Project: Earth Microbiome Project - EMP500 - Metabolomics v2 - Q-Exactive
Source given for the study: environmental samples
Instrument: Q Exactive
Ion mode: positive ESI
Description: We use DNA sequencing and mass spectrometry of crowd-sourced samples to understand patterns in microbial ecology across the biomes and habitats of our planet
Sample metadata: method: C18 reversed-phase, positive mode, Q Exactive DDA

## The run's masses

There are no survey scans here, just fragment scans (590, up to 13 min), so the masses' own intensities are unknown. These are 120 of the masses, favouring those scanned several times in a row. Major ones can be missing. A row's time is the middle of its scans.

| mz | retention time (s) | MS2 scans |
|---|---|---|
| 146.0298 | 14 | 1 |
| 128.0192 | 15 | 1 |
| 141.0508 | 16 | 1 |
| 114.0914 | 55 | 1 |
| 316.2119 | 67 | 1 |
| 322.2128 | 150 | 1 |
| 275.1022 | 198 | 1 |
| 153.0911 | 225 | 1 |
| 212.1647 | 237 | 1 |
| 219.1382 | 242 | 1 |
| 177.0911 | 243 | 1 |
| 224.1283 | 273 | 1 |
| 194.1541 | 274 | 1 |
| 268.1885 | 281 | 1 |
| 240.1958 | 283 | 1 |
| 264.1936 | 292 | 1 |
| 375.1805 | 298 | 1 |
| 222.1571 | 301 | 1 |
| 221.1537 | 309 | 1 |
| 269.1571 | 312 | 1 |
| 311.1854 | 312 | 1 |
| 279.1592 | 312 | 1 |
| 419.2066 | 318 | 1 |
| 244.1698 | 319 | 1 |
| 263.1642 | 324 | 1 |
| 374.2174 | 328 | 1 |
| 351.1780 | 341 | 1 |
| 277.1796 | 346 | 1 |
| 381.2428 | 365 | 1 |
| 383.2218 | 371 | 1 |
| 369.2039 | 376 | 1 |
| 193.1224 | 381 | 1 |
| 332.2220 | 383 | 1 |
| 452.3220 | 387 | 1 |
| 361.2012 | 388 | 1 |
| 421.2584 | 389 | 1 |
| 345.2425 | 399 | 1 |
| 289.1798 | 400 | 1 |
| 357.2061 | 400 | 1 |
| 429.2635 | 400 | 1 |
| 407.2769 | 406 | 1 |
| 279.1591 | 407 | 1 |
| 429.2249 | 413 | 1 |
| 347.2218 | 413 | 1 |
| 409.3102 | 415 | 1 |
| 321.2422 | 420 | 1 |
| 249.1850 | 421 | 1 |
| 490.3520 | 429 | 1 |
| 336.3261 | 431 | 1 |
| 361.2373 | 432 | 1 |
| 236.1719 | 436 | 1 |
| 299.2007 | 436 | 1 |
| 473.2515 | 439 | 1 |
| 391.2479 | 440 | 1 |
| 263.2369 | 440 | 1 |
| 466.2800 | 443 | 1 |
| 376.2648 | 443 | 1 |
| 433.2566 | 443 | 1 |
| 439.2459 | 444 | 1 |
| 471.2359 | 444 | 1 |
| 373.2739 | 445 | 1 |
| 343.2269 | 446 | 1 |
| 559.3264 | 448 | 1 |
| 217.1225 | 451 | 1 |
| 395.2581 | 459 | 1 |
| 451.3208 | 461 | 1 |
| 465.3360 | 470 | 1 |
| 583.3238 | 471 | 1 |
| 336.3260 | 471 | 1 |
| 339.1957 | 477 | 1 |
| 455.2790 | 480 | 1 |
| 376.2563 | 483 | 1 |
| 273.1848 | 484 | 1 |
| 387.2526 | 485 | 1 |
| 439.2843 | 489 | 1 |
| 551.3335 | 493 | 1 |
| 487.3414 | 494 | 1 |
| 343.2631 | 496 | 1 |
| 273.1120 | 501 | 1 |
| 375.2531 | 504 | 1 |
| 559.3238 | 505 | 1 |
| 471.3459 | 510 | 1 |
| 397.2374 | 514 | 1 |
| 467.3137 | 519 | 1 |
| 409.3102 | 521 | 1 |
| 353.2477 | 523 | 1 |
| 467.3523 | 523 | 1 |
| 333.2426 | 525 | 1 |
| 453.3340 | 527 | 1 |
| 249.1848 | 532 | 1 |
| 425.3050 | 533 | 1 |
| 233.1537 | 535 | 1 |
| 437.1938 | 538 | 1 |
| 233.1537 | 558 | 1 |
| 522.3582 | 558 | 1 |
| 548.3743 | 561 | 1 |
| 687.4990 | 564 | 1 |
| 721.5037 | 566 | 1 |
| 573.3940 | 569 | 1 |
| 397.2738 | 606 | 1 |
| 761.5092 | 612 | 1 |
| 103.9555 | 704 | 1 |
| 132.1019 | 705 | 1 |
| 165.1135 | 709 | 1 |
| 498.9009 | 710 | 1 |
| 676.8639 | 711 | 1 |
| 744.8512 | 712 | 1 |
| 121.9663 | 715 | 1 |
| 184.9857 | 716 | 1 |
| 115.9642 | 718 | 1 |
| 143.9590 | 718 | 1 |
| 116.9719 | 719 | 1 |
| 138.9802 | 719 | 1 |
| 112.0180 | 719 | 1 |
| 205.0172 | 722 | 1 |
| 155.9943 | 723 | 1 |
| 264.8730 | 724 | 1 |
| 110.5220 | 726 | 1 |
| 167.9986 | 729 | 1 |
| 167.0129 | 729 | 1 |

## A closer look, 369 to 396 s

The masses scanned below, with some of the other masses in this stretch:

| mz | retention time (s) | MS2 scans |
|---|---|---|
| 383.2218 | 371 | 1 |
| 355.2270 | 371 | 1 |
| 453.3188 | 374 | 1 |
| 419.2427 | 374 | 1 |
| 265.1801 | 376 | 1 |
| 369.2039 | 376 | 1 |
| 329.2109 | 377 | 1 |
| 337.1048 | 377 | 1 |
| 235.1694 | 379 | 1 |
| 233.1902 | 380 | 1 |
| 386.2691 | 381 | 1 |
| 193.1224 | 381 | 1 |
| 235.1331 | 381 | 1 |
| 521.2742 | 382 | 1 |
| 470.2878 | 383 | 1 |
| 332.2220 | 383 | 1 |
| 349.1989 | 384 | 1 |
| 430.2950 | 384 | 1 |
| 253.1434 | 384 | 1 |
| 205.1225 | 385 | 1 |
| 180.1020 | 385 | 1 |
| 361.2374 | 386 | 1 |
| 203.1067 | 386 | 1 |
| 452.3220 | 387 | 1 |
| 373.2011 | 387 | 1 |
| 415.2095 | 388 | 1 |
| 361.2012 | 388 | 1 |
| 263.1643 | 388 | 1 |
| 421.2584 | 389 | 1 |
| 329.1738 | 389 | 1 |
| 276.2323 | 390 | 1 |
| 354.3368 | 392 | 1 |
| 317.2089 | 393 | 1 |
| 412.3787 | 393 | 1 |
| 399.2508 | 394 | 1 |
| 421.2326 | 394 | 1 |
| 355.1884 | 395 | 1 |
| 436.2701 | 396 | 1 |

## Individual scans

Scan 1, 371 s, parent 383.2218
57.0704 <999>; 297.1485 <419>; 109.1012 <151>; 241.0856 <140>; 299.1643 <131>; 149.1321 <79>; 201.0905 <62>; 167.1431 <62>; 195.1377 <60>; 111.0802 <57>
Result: Composition C24H31O4+; not identified further.
Fragment ions: m/z 299.1643 C19H23O3+ | m/z 297.1485 C19H21O3+ | m/z 241.0856 C15H13O3+ | m/z 201.0905 C13H13O2+ | m/z 195.1377 C12H19O2+ | m/z 167.1431 C11H19O+ | m/z 149.1321 C11H17+ | m/z 111.0802 C7H11O+ | m/z 109.1012 C8H13+ | m/z 57.0704 C4H9+

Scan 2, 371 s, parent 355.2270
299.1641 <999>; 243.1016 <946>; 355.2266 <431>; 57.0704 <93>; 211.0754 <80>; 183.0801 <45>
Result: Composition C23H31O3+; not identified further.
Fragment ions: m/z 355.2266 C23H31O3+ precursor | m/z 299.1641 C19H23O3+ | m/z 243.1016 C15H15O3+ | m/z 211.0754 C14H11O2+ | m/z 183.0801 C13H11O+ | m/z 57.0704 C4H9+

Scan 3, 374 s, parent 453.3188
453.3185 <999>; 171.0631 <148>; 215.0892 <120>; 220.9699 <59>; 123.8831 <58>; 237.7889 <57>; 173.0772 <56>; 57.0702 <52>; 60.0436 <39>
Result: Best ion formula, uncertain: C24H46NaO6+.
Fragment ions: m/z 453.3185 C24H46NaO6+ precursor | m/z 215.0892 C8H16NaO5+ | m/z 171.0631 C6H12NaO4+ | m/z 57.0702 C4H9+
Possible structures for C24H46O6 [M+Na]+ (probability): Diglyceryl monooleate, CCCCCCCCC=CCCCCCCCC(=O)OCC(O)COCC(O)CO (0.09) | CCCCCCCCC=CCCCCCCCC(=O)OC(O)CCOCCC(O)O (0.05) | Sorbitan stearate, CCCCCCCCCCCCCCCCCC(=O)OCC(O)C1OCC(O)C1O (0.05) | 2-[2-(3-methoxy-3-oxopropoxy)ethoxy]ethyl hexadecanoate, CCCCCCCCCCCCCCCC(=O)OCCOCCOCCC(=O)OC (0.03) | COC(=O)CCCCCCCCCCCCCCC(C)OC1OC(C)C(O)CC1O (0.03) | something else (0.75)

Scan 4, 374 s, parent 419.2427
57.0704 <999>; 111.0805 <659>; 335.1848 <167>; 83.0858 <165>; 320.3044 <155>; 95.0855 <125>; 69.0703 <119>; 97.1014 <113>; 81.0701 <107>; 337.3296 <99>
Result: C24H35O6+; most likely C24H34O6 as [M+H]+. No structure assigned.
Fragment ions: m/z 335.1848 C19H27O5+ | m/z 111.0805 C7H11O+ | m/z 97.1014 C7H13+ | m/z 95.0855 C7H11+ | m/z 83.0858 C6H11+ | m/z 81.0701 C6H9+ | m/z 69.0703 C5H9+ | m/z 57.0704 C4H9+

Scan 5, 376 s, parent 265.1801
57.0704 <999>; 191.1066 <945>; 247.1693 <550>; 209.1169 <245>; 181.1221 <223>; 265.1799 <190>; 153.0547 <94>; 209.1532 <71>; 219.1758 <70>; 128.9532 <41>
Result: Composition C16H25O3+; not identified further.
Fragment ions: m/z 265.1799 C16H25O3+ precursor | m/z 247.1693 C16H23O2+ | m/z 209.1532 C13H21O2+ | m/z 209.1169 C12H17O3+ | m/z 191.1066 C12H15O2+ | m/z 181.1221 C11H17O2+ | m/z 153.0547 C8H9O3+ | m/z 57.0704 C4H9+

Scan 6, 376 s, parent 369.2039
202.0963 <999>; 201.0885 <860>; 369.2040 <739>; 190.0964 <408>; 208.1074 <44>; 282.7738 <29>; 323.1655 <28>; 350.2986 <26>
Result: Best ion formula, uncertain: C21H30NaO4+. This ion alone may not settle the call.
Fragment ions: m/z 369.2040 C21H30NaO4+ precursor | m/z 202.0963 C11H15NaO2+• | m/z 201.0885 C11H14NaO2+

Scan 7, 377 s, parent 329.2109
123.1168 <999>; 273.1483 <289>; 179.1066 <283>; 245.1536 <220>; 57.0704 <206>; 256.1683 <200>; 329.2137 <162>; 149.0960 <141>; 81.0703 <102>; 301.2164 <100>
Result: Composition C21H29O3+; not identified further. Class: Prenol lipids.
Fragment ions: m/z 329.2137 C21H29O3+ precursor | m/z 301.2164 C20H29O2+ | m/z 273.1483 C17H21O3+ | m/z 245.1536 C16H21O2+ | m/z 179.1066 C11H15O2+ | m/z 149.0960 C10H13O+ | m/z 123.1168 C9H15+ | m/z 81.0703 C6H9+ | m/z 57.0704 C4H9+

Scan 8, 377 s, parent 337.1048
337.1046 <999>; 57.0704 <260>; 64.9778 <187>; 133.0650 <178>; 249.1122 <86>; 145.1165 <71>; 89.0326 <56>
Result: C18H18NaO5+; most likely C18H18O5 as [M+Na]+. No structure assigned. This scan alone may not settle the call.
Fragment ions: m/z 337.1046 C18H18NaO5+ precursor | m/z 249.1122 C14H17O4+ | m/z 133.0650 C9H9O+ | m/z 57.0704 C4H9+

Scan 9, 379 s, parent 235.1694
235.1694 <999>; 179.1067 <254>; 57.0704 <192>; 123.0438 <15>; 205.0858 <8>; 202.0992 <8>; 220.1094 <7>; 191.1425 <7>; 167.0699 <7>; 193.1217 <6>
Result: Composition C15H23O2+; not identified further.
Fragment ions: m/z 235.1694 C15H23O2+ precursor | m/z 179.1067 C11H15O2+ | m/z 123.0438 C7H7O2+ | m/z 57.0704 C4H9+

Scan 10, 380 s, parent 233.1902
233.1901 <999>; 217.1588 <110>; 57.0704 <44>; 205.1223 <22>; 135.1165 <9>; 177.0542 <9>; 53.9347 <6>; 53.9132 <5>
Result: C16H25O+; most likely C16H24O as [M+H]+. No structure assigned.
Fragment ions: m/z 233.1901 C16H25O+ precursor | m/z 217.1588 C15H21O+ | m/z 135.1165 C10H15+ | m/z 57.0704 C4H9+
Possible structures for C16H24O [M+H]+ (probability): 1-(3,5-ditert-butylphenyl)ethanone, CC(=O)c1cc(C(C)(C)C)cc(C(C)(C)C)c1 (0.08) | 2,6-ditert-butyl-4-ethenylphenol, C=Cc1cc(C(C)(C)C)c(O)c(C(C)(C)C)c1 (0.08) | something else (0.84)

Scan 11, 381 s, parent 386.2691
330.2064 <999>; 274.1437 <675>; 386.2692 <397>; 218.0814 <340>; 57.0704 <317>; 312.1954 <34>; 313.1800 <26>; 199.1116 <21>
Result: C24H36NO3+; most likely C24H35NO3 as [M+H]+. No structure assigned.
Fragment ions: m/z 386.2692 C24H36NO3+ precursor | m/z 330.2064 C20H28NO3+ | m/z 274.1437 C16H20NO3+ | m/z 218.0814 C12H12NO3+ | m/z 57.0704 C4H9+

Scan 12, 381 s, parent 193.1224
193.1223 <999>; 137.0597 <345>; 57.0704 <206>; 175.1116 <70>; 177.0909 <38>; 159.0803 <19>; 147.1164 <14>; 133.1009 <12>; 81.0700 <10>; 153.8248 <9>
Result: Composition C12H17O2+; not identified further. Class: Benzene and substituted derivatives.
Fragment ions: m/z 193.1223 C12H17O2+ precursor | m/z 177.0909 C11H13O2+ | m/z 175.1116 C12H15O+ | m/z 159.0803 C11H11O+ | m/z 147.1164 C11H15+ | m/z 137.0597 C8H9O2+ | m/z 57.0704 C4H9+

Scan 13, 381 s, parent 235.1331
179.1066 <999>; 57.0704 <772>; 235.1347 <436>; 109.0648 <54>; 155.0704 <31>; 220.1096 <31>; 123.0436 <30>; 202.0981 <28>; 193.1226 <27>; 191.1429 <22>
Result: Composition C14H19O3+; not identified further.
Fragment ions: m/z 235.1347 C14H19O3+ precursor | m/z 179.1066 C11H15O2+ | m/z 109.0648 C7H9O+ | m/z 57.0704 C4H9+

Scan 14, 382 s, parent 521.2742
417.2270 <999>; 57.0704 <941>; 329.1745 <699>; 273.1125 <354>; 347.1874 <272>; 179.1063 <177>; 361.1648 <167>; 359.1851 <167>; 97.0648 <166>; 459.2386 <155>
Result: C28H41O9+; most likely C28H40O9 as [M+H]+. No structure assigned.
Fragment ions: m/z 459.2386 C26H35O7+ | m/z 417.2270 C24H33O6+ | m/z 361.1648 C20H25O6+ | m/z 359.1851 C21H27O5+ | m/z 329.1745 C20H25O4+ | m/z 273.1125 C16H17O4+ | m/z 179.1063 C11H15O2+ | m/z 97.0648 C6H9O+ | m/z 57.0704 C4H9+

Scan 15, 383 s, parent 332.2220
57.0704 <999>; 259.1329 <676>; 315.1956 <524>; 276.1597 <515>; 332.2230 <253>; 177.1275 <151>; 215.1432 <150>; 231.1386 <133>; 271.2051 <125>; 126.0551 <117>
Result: Composition C20H30NO3+; not identified further.
Fragment ions: m/z 332.2230 C20H30NO3+ precursor | m/z 315.1956 C20H27O3+ | m/z 276.1597 C16H22NO3+ | m/z 271.2051 C19H27O+ | m/z 259.1329 C16H19O3+ | m/z 231.1386 C15H19O2+ | m/z 215.1432 C15H19O+ | m/z 177.1275 C12H17O+ | m/z 126.0551 C6H8NO2+ | m/z 57.0704 C4H9+

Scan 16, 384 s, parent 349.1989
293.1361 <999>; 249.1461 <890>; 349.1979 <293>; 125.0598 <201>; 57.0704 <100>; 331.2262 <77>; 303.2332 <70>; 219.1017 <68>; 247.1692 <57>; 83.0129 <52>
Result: Best ion formula, uncertain: C18H30NaO5+. This scan alone may not settle the call.
Fragment ions: m/z 349.1979 C18H30NaO5+ precursor | m/z 293.1361 C14H22NaO5+ | m/z 249.1461 C13H22NaO3+ | m/z 247.1692 C16H23O2+ | m/z 125.0598 C7H9O2+ | m/z 83.0129 C4H3O2+ | m/z 57.0704 C4H9+

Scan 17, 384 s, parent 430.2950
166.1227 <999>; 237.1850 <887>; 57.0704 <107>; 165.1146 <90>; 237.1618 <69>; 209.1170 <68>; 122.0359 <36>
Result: Best ion formula, uncertain: C26H40NO4+. This ion alone may not settle the call.
Fragment ions: m/z 237.1850 C15H25O2+ | m/z 209.1170 C12H17O3+ | m/z 166.1227 C10H16NO+ | m/z 57.0704 C4H9+

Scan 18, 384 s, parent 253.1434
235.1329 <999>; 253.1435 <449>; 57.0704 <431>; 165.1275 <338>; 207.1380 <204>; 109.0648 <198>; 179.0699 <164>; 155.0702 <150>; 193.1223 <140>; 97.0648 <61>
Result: C14H21O4+; most likely C14H20O4 as [M+H]+. No structure assigned.
Fragment ions: m/z 253.1435 C14H21O4+ precursor | m/z 235.1329 C14H19O3+ | m/z 207.1380 C13H19O2+ | m/z 193.1223 C12H17O2+ | m/z 179.0699 C10H11O3+ | m/z 165.1275 C11H17O+ | m/z 155.0702 C8H11O3+ | m/z 109.0648 C7H9O+ | m/z 97.0648 C6H9O+ | m/z 57.0704 C4H9+

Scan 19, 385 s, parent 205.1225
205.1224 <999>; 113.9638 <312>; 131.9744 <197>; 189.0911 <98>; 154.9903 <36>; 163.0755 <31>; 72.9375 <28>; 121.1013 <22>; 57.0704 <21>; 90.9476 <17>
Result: Best ion formula, uncertain: C13H17O2+. Possibly formed in the source.

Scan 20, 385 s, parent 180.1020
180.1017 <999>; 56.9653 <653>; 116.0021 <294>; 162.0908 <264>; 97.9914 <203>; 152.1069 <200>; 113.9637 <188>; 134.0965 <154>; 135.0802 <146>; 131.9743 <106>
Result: Best ion formula, uncertain: C10H14NO2+.

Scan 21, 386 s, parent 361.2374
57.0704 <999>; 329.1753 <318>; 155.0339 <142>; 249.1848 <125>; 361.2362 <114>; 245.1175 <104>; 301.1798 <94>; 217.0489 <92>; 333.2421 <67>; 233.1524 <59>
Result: Composition C22H33O4+; not identified further.
Fragment ions: m/z 361.2362 C22H33O4+ precursor | m/z 333.2421 C21H33O3+ | m/z 301.1798 C19H25O3+ | m/z 249.1848 C16H25O2+ | m/z 245.1175 C15H17O3+ | m/z 155.0339 C7H7O4+ | m/z 57.0704 C4H9+

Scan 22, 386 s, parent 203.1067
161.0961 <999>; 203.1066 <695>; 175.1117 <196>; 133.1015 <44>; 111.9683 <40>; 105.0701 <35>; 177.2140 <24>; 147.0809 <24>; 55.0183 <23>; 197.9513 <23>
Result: Composition C13H15O2+; not identified further.
Fragment ions: m/z 203.1066 C13H15O2+ precursor | m/z 175.1117 C12H15O+ | m/z 161.0961 C11H13O+ | m/z 133.1015 C10H13+

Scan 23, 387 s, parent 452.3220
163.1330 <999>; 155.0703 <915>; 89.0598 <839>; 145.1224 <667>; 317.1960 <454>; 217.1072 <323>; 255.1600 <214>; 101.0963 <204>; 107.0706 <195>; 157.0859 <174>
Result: [M+NH4]+ of C22H42O8, probably Bis[2-(2-butoxyethoxy)ethyl] hexandioate, CCCCOCCOCCOC(=O)CCCCC(=O)OCCOCCOCCCC.
Fragment ions: m/z 217.1072 C10H17O5+ | m/z 163.1330 C8H19O3+ (piece *OCCOCCOCCCC) | m/z 157.0859 C8H13O3+ | m/z 155.0703 C8H11O3+ | m/z 145.1224 C8H17O2+ (piece *CCOCCOCCCC) | m/z 107.0706 C4H11O3+ | m/z 101.0963 C6H13O+ (piece *CCOCCCC) | m/z 89.0598 C4H9O2+
Possible structures for C22H42O8 [M+NH4]+ (probability): Bis[2-(2-butoxyethoxy)ethyl] hexandioate, CCCCOCCOCCOC(=O)CCCCC(=O)OCCOCCOCCCC (0.70) | something else (0.30)

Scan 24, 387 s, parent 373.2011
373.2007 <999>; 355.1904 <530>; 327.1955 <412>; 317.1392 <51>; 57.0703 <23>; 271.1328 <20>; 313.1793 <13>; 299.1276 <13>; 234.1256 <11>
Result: Composition C22H29O5+; not identified further.
Fragment ions: m/z 373.2007 C22H29O5+ precursor | m/z 355.1904 C22H27O4+ | m/z 327.1955 C21H27O3+ | m/z 317.1392 C18H21O5+ | m/z 57.0703 C4H9+

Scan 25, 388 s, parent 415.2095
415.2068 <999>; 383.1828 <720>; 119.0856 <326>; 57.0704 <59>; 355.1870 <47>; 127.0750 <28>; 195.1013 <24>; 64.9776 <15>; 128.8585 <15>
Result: C22H32NaO6+; most likely C22H32O6 as [M+Na]+. No structure assigned.
Fragment ions: m/z 415.2068 C22H32NaO6+ precursor | m/z 383.1828 C21H28NaO5+ | m/z 355.1870 C20H28NaO4+ | m/z 119.0856 C9H11+ | m/z 57.0704 C4H9+
Possible structures for C22H32O6 [M+Na]+ (probability): COC(=O)c1cc2c(c(O)c1O)C(C)CCC2C(C)CCCC(C)C(=O)OC (in silico) (0.08) | COC1OC23CCC4(O)CC(=O)CCC14C2CCC1(C)C(C(=O)CO)CCC13 (0.05) | something else (0.87)

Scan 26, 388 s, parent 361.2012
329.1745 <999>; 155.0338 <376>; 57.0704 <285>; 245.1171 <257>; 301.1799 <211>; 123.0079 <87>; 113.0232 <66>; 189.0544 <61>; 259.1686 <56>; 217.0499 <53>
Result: Composition C21H29O5+; not identified further.
Fragment ions: m/z 329.1745 C20H25O4+ | m/z 301.1799 C19H25O3+ | m/z 259.1686 C17H23O2+ | m/z 245.1171 C15H17O3+ | m/z 217.0499 C12H9O4+ | m/z 189.0544 C11H9O3+ | m/z 155.0338 C7H7O4+ | m/z 113.0232 C5H5O3+ | m/z 57.0704 C4H9+

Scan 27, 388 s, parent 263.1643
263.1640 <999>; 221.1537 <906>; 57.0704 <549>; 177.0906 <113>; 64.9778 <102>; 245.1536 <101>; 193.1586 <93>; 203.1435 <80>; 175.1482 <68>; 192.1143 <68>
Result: Composition C16H23O3+; not identified further.
Fragment ions: m/z 263.1640 C16H23O3+ precursor | m/z 245.1536 C16H21O2+ | m/z 221.1537 C14H21O2+ | m/z 203.1435 C14H19O+ | m/z 193.1586 C13H21O+ | m/z 177.0906 C11H13O2+ | m/z 175.1482 C13H19+ | m/z 57.0704 C4H9+

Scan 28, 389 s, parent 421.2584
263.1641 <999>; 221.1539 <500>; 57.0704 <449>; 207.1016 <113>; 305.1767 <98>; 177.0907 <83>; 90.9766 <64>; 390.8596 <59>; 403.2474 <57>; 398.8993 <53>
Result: C24H37O6+; most likely C24H36O6 as [M+H]+. No structure assigned.
Fragment ions: m/z 403.2474 C24H35O5+ | m/z 263.1641 C16H23O3+ | m/z 221.1539 C14H21O2+ | m/z 207.1016 C12H15O3+ | m/z 177.0907 C11H13O2+ | m/z 57.0704 C4H9+

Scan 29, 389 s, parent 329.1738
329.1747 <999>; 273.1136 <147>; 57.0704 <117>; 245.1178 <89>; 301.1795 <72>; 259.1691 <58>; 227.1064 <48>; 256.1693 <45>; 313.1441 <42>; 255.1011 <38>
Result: Composition C20H25O4+; not identified further.
Fragment ions: m/z 329.1747 C20H25O4+ precursor | m/z 313.1441 C19H21O4+ | m/z 301.1795 C19H25O3+ | m/z 259.1691 C17H23O2+ | m/z 255.1011 C16H15O3+ | m/z 245.1178 C15H17O3+ | m/z 227.1064 C15H15O2+ | m/z 57.0704 C4H9+

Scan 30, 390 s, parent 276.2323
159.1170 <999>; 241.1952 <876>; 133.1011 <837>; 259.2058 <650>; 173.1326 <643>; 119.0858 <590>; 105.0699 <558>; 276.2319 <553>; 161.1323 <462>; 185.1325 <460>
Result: Best ion formula, uncertain: C18H30NO+.
Fragment ions: m/z 276.2319 C18H30NO+ precursor | m/z 259.2058 C18H27O+ | m/z 241.1952 C18H25+ | m/z 173.1326 C13H17+ | m/z 161.1323 C12H17+ | m/z 159.1170 C12H15+ | m/z 133.1011 C10H13+ | m/z 119.0858 C9H11+ | m/z 105.0699 C8H9+

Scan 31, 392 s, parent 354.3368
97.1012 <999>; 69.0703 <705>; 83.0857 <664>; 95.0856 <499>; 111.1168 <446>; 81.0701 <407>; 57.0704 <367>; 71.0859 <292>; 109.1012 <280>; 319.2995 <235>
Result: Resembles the [M+H]+ spectrum of FA 22:1 amide (m/z 338.3417); the precursor differs by +O. Ion C22H44NO2+, neutral C22H43NO2. Most simply an extra oxygen (hydroxylated or oxidized form), position undetermined. The formula is firmer than the structure.
Fragment ions: m/z 319.2995 C22H39O+ | m/z 111.1168 C8H15+ | m/z 109.1012 C8H13+ | m/z 97.1012 C7H13+ | m/z 95.0856 C7H11+ | m/z 83.0857 C6H11+ | m/z 81.0701 C6H9+ | m/z 71.0859 C5H11+ | m/z 69.0703 C5H9+ | m/z 57.0704 C4H9+

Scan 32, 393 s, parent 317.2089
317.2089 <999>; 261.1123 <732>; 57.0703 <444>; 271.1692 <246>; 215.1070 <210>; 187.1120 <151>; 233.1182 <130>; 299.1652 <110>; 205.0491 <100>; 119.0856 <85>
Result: Composition C18H30NaO3+; not identified further. This ion alone may not settle the call.

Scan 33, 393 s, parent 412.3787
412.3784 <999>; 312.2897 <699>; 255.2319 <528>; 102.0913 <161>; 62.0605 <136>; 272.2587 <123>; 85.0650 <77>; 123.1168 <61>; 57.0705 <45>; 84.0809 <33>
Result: C25H50NO3+; most likely C25H49NO3 as [M+H]+. No structure assigned. Class: Fatty Acyls.
Fragment ions: m/z 412.3784 C25H50NO3+ precursor | m/z 312.2897 C19H38NO2+ | m/z 272.2587 C16H34NO2+ | m/z 255.2319 C16H31O2+ | m/z 123.1168 C9H15+ | m/z 102.0913 C5H12NO+ | m/z 85.0650 C5H9O+ | m/z 84.0809 C5H10N+ | m/z 62.0605 C2H8NO+ | m/z 57.0705 C4H9+
Possible structures for C25H49NO3 [M+H]+ (probability): CCCCCCCCCCCCCC(=O)OCCN1C(C)(C)CC(O)CC1(C)C (in silico) (0.18) | something else (0.82)

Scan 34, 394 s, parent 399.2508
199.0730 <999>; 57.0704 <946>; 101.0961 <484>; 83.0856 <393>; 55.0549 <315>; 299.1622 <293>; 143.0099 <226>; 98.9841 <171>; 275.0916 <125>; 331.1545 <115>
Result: C18H39O7P, seen as [M+H]+; assigned to Tri(butoxyethyl)phosphate, CCCCOCCOP(=O)(OCCOCCCC)OCCOCCCC.
Fragment ions: m/z 299.1622 C12H28O6P+ (piece *OP(=O)(OCCOCCCC)OCCOCCCC) | m/z 199.0730 C6H16O5P+ | m/z 143.0099 C2H8O5P+ | m/z 101.0961 C6H13O+ (piece *CCOCCCC) | m/z 98.9841 H4O4P+ | m/z 83.0856 C6H11+ | m/z 57.0704 C4H9+ (piece *CCCC) | m/z 55.0549 C4H7+
Possible structures for C18H39O7P [M+H]+ (probability): Tri(butoxyethyl)phosphate, CCCCOCCOP(=O)(OCCOCCCC)OCCOCCCC (0.96) | something else (0.04)

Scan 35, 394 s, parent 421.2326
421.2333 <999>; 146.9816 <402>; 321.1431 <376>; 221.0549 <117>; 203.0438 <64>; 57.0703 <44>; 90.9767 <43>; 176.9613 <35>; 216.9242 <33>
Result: Comes out with scan 34, and together they fit one molecule, C18H39O7P, as [M+H]+ there and [M+Na]+ here. The ion is then C18H39NaO7P+.
Fragment ions: m/z 421.2333 C18H39NaO7P+ precursor | m/z 321.1431 C12H27NaO6P+ | m/z 221.0549 C6H15NaO5P+ | m/z 203.0438 C6H13NaO4P+ | m/z 146.9816 C2H5NaO4P+ | m/z 57.0703 C4H9+
Possible structures for C18H39O7P [M+Na]+ (probability): Tri(butoxyethyl)phosphate, CCCCOCCOP(=O)(OCCOCCCC)OCCOCCCC (0.17) | something else (0.83)

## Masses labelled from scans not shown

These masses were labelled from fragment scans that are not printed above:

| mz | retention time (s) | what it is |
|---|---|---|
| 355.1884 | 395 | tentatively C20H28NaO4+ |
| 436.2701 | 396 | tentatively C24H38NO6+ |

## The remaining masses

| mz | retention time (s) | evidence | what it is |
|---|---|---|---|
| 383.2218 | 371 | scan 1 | C24H31O4+ |
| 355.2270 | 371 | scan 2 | C23H31O3+ |
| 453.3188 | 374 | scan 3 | tentatively C24H46NaO6+ |
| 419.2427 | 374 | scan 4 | probably C24H34O6 [M+H]+ |
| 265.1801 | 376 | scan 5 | C16H25O3+ |
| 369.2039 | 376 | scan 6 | tentatively C21H30NaO4+ |
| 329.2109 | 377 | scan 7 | C21H29O3+ |
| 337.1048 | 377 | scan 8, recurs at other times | probably C18H18O5 [M+Na]+ (perhaps background, or a peak's tail) |
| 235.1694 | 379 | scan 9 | C15H23O2+ |
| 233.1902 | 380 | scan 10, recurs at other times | probably C16H24O [M+H]+ (perhaps background, or a peak's tail) |
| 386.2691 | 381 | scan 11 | probably C24H35NO3 [M+H]+ |
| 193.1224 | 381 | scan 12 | C12H17O2+ |
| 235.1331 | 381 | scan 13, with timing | probably [M+H-H2O]+ of the molecule that gives 253.1434 (C14H20O4) |
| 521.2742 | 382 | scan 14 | probably C28H40O9 [M+H]+ |
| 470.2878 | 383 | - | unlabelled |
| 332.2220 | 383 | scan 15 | C20H30NO3+ |
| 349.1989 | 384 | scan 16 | tentatively C18H30NaO5+ |
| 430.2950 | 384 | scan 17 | tentatively C26H40NO4+ |
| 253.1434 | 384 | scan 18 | probably C14H20O4 [M+H]+ |
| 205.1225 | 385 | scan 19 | tentatively C13H17O2+ |
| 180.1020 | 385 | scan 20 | tentatively C10H14NO2+ |
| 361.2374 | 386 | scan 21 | C22H33O4+ |
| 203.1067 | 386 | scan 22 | C13H15O2+ |
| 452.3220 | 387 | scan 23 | likely Bis[2-(2-butoxyethoxy)ethyl] hexandioate, C22H42O8 [M+NH4]+, usually a lab contaminant |
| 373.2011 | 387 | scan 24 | C22H29O5+ |
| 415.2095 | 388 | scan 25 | probably C22H32O6 [M+Na]+ |
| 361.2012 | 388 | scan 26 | C21H29O5+ |
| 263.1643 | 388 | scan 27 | C16H23O3+ |
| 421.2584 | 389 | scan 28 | probably C24H36O6 [M+H]+ |
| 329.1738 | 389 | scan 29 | C20H25O4+ |
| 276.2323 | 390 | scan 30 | tentatively C18H30NO+ |
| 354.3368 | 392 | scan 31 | probably C22H43NO2 [M+H]+ |
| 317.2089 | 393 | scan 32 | probably C18H30NaO3+ |
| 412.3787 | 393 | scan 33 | probably C25H49NO3 [M+H]+ |
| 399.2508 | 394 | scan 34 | Tri(butoxyethyl)phosphate, C18H39O7P [M+H]+, usually a lab contaminant |
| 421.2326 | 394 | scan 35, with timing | probably [M+Na]+ of the molecule that gives 399.2508 (Tri(butoxyethyl)phosphate), usually a lab contaminant |

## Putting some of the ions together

- At 384 s, 2 masses probably come from one molecule, C14H20O4: 253.1434 [M+H]+ and 235.1331 [M+H-H2O]+.
- At 394 s, 2 masses probably come from one molecule, Tri(butoxyethyl)phosphate (C18H39O7P), usually a lab contaminant: 399.2508 [M+H]+ and 421.2326 [M+Na]+.